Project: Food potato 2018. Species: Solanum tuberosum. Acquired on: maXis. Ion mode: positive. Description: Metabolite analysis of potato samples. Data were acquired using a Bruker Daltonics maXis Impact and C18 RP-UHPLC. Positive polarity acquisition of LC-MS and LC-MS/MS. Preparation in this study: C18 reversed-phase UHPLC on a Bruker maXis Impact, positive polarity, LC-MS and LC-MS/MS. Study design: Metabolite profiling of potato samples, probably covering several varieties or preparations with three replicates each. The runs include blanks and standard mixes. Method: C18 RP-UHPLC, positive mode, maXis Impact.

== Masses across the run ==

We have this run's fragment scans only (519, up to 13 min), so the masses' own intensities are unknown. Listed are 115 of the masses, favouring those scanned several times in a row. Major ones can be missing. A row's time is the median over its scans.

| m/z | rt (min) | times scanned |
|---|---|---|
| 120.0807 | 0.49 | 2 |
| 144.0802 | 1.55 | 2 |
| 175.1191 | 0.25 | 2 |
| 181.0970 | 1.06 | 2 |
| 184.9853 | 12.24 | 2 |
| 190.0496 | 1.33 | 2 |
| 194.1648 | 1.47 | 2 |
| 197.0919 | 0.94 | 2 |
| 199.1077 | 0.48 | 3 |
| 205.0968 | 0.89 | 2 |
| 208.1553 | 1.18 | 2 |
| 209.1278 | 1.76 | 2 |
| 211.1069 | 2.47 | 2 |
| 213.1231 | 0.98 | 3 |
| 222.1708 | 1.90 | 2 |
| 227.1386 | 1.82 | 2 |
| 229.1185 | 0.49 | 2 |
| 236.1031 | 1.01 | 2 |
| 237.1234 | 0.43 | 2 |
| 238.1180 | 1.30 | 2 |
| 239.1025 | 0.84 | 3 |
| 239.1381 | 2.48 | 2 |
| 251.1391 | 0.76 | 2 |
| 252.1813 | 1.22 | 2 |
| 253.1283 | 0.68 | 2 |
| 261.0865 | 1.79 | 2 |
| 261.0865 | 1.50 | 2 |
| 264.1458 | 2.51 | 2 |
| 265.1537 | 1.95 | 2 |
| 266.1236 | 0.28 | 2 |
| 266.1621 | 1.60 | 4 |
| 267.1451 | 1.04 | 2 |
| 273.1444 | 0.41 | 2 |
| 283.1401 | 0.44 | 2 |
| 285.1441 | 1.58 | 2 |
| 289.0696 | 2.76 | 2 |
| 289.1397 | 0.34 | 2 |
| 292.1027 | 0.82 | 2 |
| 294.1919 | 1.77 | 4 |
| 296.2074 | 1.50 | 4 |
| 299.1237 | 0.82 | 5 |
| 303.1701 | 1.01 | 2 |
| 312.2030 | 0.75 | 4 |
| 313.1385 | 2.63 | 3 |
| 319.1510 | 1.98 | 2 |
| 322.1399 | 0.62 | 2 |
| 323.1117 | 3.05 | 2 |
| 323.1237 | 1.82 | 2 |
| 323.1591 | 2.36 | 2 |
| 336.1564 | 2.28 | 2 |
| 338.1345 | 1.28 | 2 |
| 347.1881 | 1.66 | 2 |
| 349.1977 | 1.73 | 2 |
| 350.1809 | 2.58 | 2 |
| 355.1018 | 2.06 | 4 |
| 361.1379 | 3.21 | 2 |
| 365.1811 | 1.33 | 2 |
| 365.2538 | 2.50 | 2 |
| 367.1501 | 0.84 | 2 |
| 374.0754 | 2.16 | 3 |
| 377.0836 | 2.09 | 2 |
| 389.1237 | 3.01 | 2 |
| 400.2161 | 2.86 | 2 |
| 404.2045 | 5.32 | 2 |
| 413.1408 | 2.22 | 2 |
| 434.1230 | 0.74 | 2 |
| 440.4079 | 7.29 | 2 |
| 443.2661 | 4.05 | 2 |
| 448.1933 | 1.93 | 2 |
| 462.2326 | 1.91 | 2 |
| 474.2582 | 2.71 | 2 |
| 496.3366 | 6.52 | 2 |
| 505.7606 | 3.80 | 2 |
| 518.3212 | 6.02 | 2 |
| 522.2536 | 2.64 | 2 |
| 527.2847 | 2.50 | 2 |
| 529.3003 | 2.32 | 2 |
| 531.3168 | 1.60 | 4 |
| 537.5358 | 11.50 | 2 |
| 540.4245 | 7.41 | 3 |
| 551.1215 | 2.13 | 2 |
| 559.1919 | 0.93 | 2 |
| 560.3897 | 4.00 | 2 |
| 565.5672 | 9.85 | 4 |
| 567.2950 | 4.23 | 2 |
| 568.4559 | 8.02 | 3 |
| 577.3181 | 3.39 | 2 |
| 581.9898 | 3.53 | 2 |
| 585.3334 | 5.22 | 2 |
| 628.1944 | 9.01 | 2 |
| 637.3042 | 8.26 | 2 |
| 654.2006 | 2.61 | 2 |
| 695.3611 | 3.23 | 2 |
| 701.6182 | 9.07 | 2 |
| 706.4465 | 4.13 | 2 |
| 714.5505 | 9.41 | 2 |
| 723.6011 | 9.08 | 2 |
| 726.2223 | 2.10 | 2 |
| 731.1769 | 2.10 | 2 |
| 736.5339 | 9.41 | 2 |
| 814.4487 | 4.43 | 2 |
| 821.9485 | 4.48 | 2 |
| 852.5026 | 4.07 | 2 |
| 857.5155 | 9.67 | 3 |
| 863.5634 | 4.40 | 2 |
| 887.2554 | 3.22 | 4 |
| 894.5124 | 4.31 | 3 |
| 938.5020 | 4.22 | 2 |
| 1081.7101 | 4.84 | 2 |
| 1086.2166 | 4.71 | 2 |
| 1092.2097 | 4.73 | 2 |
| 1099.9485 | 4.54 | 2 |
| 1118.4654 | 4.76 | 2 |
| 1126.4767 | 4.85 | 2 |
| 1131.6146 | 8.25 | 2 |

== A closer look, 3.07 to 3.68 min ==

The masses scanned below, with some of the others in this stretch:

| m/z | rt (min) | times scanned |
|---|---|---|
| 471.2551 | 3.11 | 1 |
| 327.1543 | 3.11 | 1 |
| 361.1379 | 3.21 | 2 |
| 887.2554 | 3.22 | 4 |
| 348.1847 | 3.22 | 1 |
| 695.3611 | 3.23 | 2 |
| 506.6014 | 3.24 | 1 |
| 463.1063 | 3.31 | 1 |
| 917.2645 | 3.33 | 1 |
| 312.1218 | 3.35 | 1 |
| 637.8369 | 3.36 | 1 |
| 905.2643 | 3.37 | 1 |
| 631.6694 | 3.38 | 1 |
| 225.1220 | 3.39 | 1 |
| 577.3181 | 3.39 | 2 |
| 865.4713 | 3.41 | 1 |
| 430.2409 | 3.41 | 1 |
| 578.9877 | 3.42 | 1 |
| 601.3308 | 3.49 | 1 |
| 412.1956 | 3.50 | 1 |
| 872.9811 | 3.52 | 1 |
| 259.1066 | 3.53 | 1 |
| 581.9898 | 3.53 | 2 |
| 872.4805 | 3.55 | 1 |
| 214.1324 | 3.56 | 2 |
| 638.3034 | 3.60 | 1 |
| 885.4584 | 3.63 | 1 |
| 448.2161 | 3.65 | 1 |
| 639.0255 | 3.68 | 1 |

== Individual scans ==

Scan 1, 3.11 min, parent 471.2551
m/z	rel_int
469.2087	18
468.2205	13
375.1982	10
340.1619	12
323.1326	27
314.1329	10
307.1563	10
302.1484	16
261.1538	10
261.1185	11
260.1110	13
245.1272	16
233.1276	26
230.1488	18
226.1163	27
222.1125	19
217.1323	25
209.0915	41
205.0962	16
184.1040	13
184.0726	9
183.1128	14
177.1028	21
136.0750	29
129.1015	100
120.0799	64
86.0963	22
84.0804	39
By mass alone: 86.0963 C5H12N+, 84.0804 C5H10N+. Commonly read as 84.0804 (lysine or pipecolate immonium), though other structures fit.

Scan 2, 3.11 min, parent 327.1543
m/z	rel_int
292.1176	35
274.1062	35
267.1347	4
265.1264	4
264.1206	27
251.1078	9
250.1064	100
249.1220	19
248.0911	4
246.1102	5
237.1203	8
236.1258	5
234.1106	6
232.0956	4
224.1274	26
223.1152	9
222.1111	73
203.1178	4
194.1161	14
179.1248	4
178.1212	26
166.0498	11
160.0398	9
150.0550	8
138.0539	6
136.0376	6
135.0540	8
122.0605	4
Best ion formula, uncertain: C15H23N2O6+.
Assigned peaks: 122.0605 C7H8NO+ | 135.0540 C7H7N2O+ (C8H16O5 lost) | 136.0376 C7H6NO2+ (C8H17NO4 lost) | 138.0539 C7H8NO2+ (C8H15NO4 lost) | 150.0550 C8H8NO2+ (C7H15NO4 lost) | 160.0398 C9H6NO2+ | 166.0498 C8H8NO3+ (C7H15NO3 lost) | 178.1212 C11H16NO+ (C4H7NO5 lost) | 194.1161 C11H16NO2+ (C4H7NO4 lost) | 222.1111 C12H16NO3+ (C3H7NO3 lost) | 224.1274 C12H18NO3+ (C3H5NO3 lost) | 232.0956 C13H14NO3+ | 234.1106 C13H16NO3+ (C2H7NO3 lost) | 236.1258 C13H18NO3+ (C2H5NO3 lost) | 246.1102 C14H16NO3+ | 249.1220 C13H17N2O3+ (C2H6O3 lost) | 250.1064 C13H16NO4+ (C2H7NO2 lost) | 264.1206 C14H18NO4+ (CH5NO2 lost) | 274.1062 C15H16NO4+ (2 H2O + NH3 lost) | 292.1176 C15H18NO5+ (H2O + NH3 lost)

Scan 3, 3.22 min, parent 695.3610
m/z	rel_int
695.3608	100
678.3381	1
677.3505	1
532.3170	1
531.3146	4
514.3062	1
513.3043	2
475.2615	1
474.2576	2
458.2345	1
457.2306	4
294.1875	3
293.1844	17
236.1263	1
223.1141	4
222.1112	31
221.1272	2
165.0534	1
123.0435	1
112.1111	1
Ion C37H51N4O9+, likely [M+H]+ of C37H50N4O9; structure open. Class: Phenols.
Assigned peaks: 221.1272 C12H17N2O2+ | 222.1112 C12H16NO3+ | 293.1844 C16H25N2O3+ | 531.3146 C28H43N4O6+ (C9H8O3 lost) | 695.3608 C37H51N4O9+ precursor
Possible structures for C37H50N4O9 [M+H]+ (probability): NCCCN(CCCCN(CCCNC(=O)CCc1ccc(O)c(O)c1)C(=O)CCc1ccc(O)c(O)c1)C(=O)CCc1ccc(O)c(O)c1 (19%) | O=C(CCc1ccc(O)c(O)c1)NCCCNCCCCN(CCCNC(=O)CCc1ccc(O)c(O)c1)C(=O)CCc1ccc(O)c(O)c1 (in silico) (19%) | none of these (62%)

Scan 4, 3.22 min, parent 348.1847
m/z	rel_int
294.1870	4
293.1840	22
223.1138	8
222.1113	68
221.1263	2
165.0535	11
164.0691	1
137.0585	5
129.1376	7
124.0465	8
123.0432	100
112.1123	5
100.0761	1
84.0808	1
By mass alone: 129.1376 C7H17N2+, 112.1123 C7H14N+.

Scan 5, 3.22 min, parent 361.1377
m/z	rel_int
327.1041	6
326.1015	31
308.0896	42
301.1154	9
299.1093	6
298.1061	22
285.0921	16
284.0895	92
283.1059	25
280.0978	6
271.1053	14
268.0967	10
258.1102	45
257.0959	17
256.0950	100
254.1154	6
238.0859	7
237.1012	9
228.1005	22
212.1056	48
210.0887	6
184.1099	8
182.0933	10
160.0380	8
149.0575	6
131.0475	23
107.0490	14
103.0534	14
Ion C18H21N2O6+, likely [M+H]+ of C18H20N2O6; structure open.
Assigned peaks: 103.0534 C8H7+ | 107.0490 C7H7O+ | 131.0475 C9H7O+ | 160.0380 C9H6NO2+ | 184.1099 C13H14N+ (C5H7NO6 lost) | 210.0887 C14H12NO+ (C4H9NO5 lost) | 212.1056 C14H14NO+ (C4H7NO5 lost) | 228.1005 C14H14NO2+ (C4H7NO4 lost) | 237.1012 C15H13N2O+ (C3H8O5 lost) | 238.0859 C15H12NO2+ (C3H9NO4 lost) | 254.1154 C16H16NO2+ (C2H5NO4 lost) | 256.0950 C15H14NO3+ (C3H7NO3 lost) | 258.1102 C15H16NO3+ (C3H5NO3 lost) | 268.0967 C16H14NO3+ (C2H7NO3 lost) | 271.1053 C15H15N2O3+ (C3H6O3 lost) | 280.0978 C17H14NO3+ | 283.1059 C16H15N2O3+ (C2H6O3 lost) | 284.0895 C16H14NO4+ (C2H7NO2 lost) | 298.1061 C17H16NO4+ (CH5NO2 lost) | 301.1154 C16H17N2O4+ (C2H4O2 lost) | 308.0896 C18H14NO4+ (2 H2O + NH3 lost) | 326.1015 C18H16NO5+ (H2O + NH3 lost)

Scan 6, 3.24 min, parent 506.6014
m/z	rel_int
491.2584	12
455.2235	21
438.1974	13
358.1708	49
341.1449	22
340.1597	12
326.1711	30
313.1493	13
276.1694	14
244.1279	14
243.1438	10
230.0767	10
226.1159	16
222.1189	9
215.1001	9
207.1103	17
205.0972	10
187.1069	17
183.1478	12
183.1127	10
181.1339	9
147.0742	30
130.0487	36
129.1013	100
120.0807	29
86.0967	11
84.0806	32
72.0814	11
By mass alone: 120.0807 C8H10N+, 86.0967 C5H12N+, 84.0806 C5H10N+, 72.0814 C4H10N+. Commonly read as 120.0807 (phenylalanine immonium), 84.0806 (lysine or pipecolate immonium), though other structures fit.

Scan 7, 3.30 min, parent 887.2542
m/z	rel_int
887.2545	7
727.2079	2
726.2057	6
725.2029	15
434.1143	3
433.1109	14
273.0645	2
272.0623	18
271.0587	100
[M]+ of C42H47O21; a weak lead is Pelargonidin 3-(4'''-p-coumarylrutinoside)-5-glucoside, CC1OC(OCC2OC(Oc3cc4c(OC5OC(CO)C(O)C(O)C5O)cc(O)cc4[o+]c3-c3ccc(O)cc3)C(O)C(O)C2O)C(O)C(O)C1OC(=O)C=Cc1ccc(O)cc1 or something close to it. This scan alone may not settle the call.
Assigned peaks: 271.0587 C15H11O5+ | 433.1109 C21H21O10+ | 725.2029 C36H37O16+ (C6H10O5 lost) | 887.2545 C42H47O21+ precursor
Possible structures for C42H47O21 [M]+ (probability): Pelargonidin 3-(4'''-p-coumarylrutinoside)-5-glucoside, CC1OC(OCC2OC(Oc3cc4c(OC5OC(CO)C(O)C(O)C5O)cc(O)cc4[o+]c3-c3ccc(O)cc3)C(O)C(O)C2O)C(O)C(O)C1OC(=O)C=Cc1ccc(O)cc1 (37%) | none of these (63%)

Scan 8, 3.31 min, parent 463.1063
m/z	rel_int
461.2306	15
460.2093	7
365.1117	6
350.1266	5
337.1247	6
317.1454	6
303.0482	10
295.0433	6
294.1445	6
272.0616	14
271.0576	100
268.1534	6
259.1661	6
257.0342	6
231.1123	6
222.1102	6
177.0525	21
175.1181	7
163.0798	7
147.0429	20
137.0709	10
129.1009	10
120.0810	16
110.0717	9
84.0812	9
By mass alone: 120.0810 C8H10N+, 84.0812 C5H10N+. Commonly read as 120.0810 (phenylalanine immonium), though other structures fit.

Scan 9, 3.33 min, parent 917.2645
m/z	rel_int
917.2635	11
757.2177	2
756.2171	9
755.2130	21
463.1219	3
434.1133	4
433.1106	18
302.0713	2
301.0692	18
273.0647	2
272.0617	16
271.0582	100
Ion C43H49O22+, likely [M]+ of C43H49O22; structure open. Class: Flavonoids.
Assigned peaks: 271.0582 C15H11O5+ | 301.0692 C16H13O6+ | 433.1106 C21H21O10+ | 755.2130 C37H39O17+ (C6H10O5 lost) | 917.2635 C43H49O22+ precursor
Possible structures for C43H49O22 [M]+ (probability): Pelargonidin 3-(4'''-feruloylrutinoside)-5-glucoside, COc1cc(C=CC(=O)OC2C(C)OC(OCC3OC(Oc4cc5c(OC6OC(CO)C(O)C(O)C6O)cc(O)cc5[o+]c4-c4ccc(O)cc4)C(O)C(O)C3O)C(O)C2O)ccc1O (27%) | none of these (73%)

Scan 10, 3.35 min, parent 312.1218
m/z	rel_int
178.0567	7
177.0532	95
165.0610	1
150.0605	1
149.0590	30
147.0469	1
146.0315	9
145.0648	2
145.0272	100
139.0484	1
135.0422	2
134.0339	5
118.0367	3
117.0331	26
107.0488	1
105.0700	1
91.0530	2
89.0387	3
The ion is C18H18NO4+.
Assigned peaks: 117.0331 C8H5O+ (C10H13NO3 lost) | 145.0272 C9H5O2+ (C9H13NO2 lost) | 149.0590 C9H9O2+ (C9H9NO2 lost) | 177.0532 C10H9O3+ (C8H9NO lost)

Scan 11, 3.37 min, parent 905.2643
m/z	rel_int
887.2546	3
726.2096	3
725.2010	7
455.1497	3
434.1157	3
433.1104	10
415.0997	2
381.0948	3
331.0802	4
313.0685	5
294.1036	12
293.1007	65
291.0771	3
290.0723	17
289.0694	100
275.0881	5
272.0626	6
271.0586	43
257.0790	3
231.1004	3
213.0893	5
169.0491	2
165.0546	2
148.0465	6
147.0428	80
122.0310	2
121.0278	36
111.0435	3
Ion C42H49O22+, likely [M+H]+ of C42H48O22; structure open.
Assigned peaks: 121.0278 C7H5O2+ | 147.0428 C9H7O2+ | 213.0893 C14H13O2+ | 271.0586 C15H11O5+ | 275.0881 C15H15O5+ | 289.0694 C15H13O6+ | 293.1007 C15H17O6+ | 313.0685 C17H13O6+ | 433.1104 C21H21O10+ | 725.2010 C36H37O16+ (C6H12O6 lost)
Possible structures for C42H48O22 [M+H]+ (probability): CC1OC(OCC2OC(OC3=C(c4ccc(O)c(O)c4)OC4=CC(O)C=C(OC5OC(CO)C(O)C(O)C5O)C4=C3)C(O)C(O)C2O)C(O)C(O)C1OC(=O)C=Cc1ccc(O)cc1 (in silico) (13%) | none of these (87%)

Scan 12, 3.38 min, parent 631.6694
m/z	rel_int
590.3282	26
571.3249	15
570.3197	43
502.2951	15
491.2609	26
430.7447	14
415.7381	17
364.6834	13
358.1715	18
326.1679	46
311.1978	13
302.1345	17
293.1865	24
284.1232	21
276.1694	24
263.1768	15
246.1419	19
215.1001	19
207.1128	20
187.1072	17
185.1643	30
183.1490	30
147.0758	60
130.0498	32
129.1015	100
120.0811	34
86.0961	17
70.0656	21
By mass alone: 120.0811 C8H10N+, 86.0961 C5H12N+, 70.0656 C4H8N+. Commonly read as 120.0811 (phenylalanine immonium), 86.0961 (leucine or isoleucine immonium), 70.0656 (proline immonium), though other structures fit.

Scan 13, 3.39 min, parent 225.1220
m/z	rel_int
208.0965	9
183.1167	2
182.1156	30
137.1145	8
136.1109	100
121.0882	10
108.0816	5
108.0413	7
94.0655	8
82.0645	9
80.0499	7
Ion C11H17N2O3+, likely [M+H]+ of C11H16N2O3; structure open. Class: Carboxylic acids and derivatives.
Assigned peaks: 80.0499 C5H6N+ (C6H11NO3 lost) | 82.0645 C5H8N+ (C6H9NO3 lost) | 94.0655 C6H8N+ (C5H9NO3 lost) | 108.0816 C7H10N+ (C4H7NO3 lost) | 136.1109 C9H14N+ (C2H3NO3 lost) | 182.1156 C10H16NO2+ (HNCO lost) | 208.0965 C11H14NO3+ (NH3 lost)

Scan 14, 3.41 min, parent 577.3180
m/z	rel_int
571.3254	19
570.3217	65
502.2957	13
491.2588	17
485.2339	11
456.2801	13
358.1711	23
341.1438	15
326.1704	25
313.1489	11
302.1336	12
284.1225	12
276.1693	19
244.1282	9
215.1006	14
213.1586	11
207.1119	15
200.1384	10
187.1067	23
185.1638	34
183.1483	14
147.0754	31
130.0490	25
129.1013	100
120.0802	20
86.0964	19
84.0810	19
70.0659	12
By mass alone: 120.0802 C8H10N+, 86.0964 C5H12N+, 84.0810 C5H10N+, 70.0659 C4H8N+. Commonly read as 120.0802 (phenylalanine immonium), 86.0964 (leucine or isoleucine immonium), 84.0810 (lysine or pipecolate immonium), though other structures fit.

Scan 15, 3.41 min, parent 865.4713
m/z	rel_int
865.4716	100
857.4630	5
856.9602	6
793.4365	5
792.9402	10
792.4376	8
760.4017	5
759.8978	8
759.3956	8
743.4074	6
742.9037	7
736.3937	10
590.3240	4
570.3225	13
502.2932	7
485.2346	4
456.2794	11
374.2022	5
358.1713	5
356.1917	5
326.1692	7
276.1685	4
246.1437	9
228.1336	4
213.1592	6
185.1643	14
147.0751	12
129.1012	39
By mass alone: 147.0751 C5H11N2O3+.

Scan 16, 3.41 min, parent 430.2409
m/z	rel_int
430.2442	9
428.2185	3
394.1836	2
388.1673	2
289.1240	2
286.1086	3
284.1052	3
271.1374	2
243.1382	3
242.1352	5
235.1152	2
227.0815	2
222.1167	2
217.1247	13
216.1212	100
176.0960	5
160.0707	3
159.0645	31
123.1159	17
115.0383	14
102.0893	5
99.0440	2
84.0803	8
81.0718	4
Likely COC(=O)CCC(=O)OCCN1C(C)(C)CC(OC(=O)CCC(=O)OC)CC1(C)C (C21H35NO8, [M+H]+). Class: Carboxylic acids and derivatives.
Assigned peaks: 84.0803 C5H10N+ tetrahydropyridinium (piperidine type) | 115.0383 C5H7O3+ | 123.1159 C9H15+ | 159.0645 C7H11O4+ | 216.1212 C10H18NO4+ | 430.2442 C21H36NO8+ precursor
Possible structures for C21H35NO8 [M+H]+ (probability): COC(=O)CCC(=O)OCCN1C(C)(C)CC(OC(=O)CCC(=O)OC)CC1(C)C (78%) | none of these (22%)

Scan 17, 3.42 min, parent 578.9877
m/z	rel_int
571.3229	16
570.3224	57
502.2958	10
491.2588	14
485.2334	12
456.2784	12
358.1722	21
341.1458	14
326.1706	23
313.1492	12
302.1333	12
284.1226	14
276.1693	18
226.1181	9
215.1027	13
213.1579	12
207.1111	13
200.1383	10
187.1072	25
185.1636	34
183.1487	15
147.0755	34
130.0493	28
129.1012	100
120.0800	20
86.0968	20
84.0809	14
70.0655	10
By mass alone: 130.0493 C5H8NO3+, 86.0968 C5H12N+, 84.0809 C5H10N+, 70.0655 C4H8N+. Commonly read as 86.0968 (leucine or isoleucine immonium), though other structures fit.

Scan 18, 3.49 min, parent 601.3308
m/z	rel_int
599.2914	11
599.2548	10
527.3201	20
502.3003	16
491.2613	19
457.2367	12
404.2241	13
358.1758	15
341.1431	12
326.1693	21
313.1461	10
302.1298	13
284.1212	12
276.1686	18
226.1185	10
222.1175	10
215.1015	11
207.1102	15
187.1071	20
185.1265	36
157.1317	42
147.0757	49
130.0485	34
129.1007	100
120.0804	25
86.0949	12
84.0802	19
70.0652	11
By mass alone: 120.0804 C8H10N+, 86.0949 C5H12N+, 84.0802 C5H10N+, 70.0652 C4H8N+. Commonly read as 120.0804 (phenylalanine immonium), 84.0802 (lysine or pipecolate immonium), though other structures fit.

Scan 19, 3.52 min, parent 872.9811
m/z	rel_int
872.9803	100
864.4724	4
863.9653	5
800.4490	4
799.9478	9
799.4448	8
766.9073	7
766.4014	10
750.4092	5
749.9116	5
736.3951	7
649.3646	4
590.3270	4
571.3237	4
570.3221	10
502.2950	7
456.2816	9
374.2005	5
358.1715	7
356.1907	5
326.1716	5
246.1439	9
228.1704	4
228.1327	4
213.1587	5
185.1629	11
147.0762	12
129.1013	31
No confident match or formula.

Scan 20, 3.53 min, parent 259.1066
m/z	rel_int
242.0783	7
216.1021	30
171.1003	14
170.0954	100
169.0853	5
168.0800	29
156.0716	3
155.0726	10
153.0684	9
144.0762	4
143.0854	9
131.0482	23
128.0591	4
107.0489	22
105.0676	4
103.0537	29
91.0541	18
Ion C14H15N2O3+, likely [M+H]+ of C14H14N2O3; structure open.
Assigned peaks: 91.0541 C7H7+ (C7H8N2O3 lost) | 103.0537 C8H7+ (C6H8N2O3 lost) | 107.0489 C7H7O+ (C7H8N2O2 lost) | 131.0482 C9H7O+ (C5H8N2O2 lost) | 143.0854 C11H11+ (C3H4N2O3 lost) | 153.0684 C12H9+ (C2H6N2O3 lost) | 168.0800 C12H10N+ (C2H5NO3 lost) | 170.0954 C12H12N+ (C2H3NO3 lost) | 216.1021 C13H14NO2+ (HNCO lost) | 242.0783 C14H12NO3+ (NH3 lost)
Possible structures for C14H14N2O3 [M+H]+ (probability): NC(=O)c1cccn1C(Cc1ccccc1)C(=O)O (in silico) (9%) | NC(=O)c1ccn(C(Cc2ccccc2)C(=O)O)c1 (in silico) (8%) | none of these (83%)

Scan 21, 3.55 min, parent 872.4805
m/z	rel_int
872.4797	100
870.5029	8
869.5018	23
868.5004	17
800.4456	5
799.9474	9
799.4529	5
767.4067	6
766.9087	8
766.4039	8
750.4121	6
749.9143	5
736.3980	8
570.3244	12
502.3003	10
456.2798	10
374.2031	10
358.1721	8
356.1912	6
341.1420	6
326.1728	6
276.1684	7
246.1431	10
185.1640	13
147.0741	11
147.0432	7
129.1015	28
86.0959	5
By mass alone: 86.0959 C5H12N+. Commonly read as 86.0959 (leucine or isoleucine immonium), though other structures fit.

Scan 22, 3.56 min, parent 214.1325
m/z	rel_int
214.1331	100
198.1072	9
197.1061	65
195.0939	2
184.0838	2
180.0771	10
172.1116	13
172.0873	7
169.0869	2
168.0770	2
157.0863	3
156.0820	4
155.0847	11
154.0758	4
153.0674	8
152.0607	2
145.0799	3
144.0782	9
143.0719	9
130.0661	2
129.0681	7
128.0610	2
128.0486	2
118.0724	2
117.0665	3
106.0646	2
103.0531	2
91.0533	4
Ion C13H16N3+, likely [M+H]+ of C13H15N3; structure open.
Assigned peaks: 91.0533 C7H7+ (C6H9N3 lost) | 129.0681 C10H9+ (C3H7N3 lost) | 155.0847 C12H11+ (CH5N3 lost) | 172.0873 C10H10N3+ (C3H6 lost) | 172.1116 C12H14N+ (CH2N2 lost) | 197.1061 C13H13N2+ (NH3 lost) | 214.1331 C13H16N3+ precursor

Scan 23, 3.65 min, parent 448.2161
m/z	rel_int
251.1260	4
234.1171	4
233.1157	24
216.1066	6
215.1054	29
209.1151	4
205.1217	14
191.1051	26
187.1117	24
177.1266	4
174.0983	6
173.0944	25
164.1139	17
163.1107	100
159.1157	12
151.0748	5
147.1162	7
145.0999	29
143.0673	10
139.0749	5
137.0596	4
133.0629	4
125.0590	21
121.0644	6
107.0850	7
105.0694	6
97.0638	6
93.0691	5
Ion C20H34NO10+, likely [M+NH4]+ of C20H30O10; structure open.
Assigned peaks: 93.0691 C7H9+ | 97.0638 C6H9O+ | 105.0694 C8H9+ | 107.0850 C8H11+ | 121.0644 C8H9O+ | 125.0590 C7H9O2+ | 133.0629 C9H9O+ | 139.0749 C8H11O2+ | 145.0999 C11H13+ | 147.1162 C11H15+ | 151.0748 C9H11O2+ | 159.1157 C12H15+ | 163.1107 C11H15O+ | 173.0944 C12H13O+ | 177.1266 C12H17O+ | 187.1117 C13H15O+ | 191.1051 C12H15O2+ | 205.1217 C13H17O2+ | 209.1151 C12H17O3+ | 215.1054 C14H15O2+ | 233.1157 C14H17O3+
Possible structures for C20H30O10 [M+NH4]+ (probability): CC(C=CC(=O)O)=CC=CCC(OC1OC(CO)C(O)C(O)C1O)C(C)CC(=O)O (41%) | none of these (59%)

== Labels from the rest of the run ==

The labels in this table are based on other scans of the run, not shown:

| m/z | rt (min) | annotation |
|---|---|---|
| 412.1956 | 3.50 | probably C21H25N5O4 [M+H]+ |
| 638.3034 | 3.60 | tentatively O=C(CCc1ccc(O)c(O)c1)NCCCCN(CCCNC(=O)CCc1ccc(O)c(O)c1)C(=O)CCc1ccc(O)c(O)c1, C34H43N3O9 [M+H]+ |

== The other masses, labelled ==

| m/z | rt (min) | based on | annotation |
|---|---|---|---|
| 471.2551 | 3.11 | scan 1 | unknown |
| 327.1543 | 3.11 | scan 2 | tentatively C15H23N2O6+ |
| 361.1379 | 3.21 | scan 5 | probably C18H20N2O6 [M+H]+ |
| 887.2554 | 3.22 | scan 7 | tentatively Pelargonidin 3-(4'''-p-coumarylrutinoside)-5-glucoside or an isomer, C42H47O21 [M]+ |
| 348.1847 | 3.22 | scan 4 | unknown |
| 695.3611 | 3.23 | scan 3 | probably C37H50N4O9 [M+H]+ |
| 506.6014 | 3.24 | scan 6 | unknown |
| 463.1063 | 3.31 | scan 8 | unknown |
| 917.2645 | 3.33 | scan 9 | probably C43H49O22 [M]+ |
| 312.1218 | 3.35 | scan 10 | C18H18NO4+ |
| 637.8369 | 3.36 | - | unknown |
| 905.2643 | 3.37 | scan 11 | probably C42H48O22 [M+H]+ |
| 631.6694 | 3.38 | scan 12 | unknown |
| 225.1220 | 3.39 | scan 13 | probably C11H16N2O3 [M+H]+ |
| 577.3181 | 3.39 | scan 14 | unknown |
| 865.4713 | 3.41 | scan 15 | unknown |
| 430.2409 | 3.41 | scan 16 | likely COC(=O)CCC(=O)OCCN1C(C)(C)CC(OC(=O)CCC(=O)OC)CC1(C)C, C21H35NO8 [M+H]+, usually a lab contaminant |
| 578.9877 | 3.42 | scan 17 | unknown |
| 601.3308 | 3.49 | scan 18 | unknown |
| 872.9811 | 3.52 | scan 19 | unknown |
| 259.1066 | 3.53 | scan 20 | probably C14H14N2O3 [M+H]+ |
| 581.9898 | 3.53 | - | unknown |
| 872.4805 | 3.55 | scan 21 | unknown |
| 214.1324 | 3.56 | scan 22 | probably C13H15N3 [M+H]+ |
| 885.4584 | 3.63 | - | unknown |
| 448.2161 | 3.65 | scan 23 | probably C20H30O10 [M+NH4]+ |
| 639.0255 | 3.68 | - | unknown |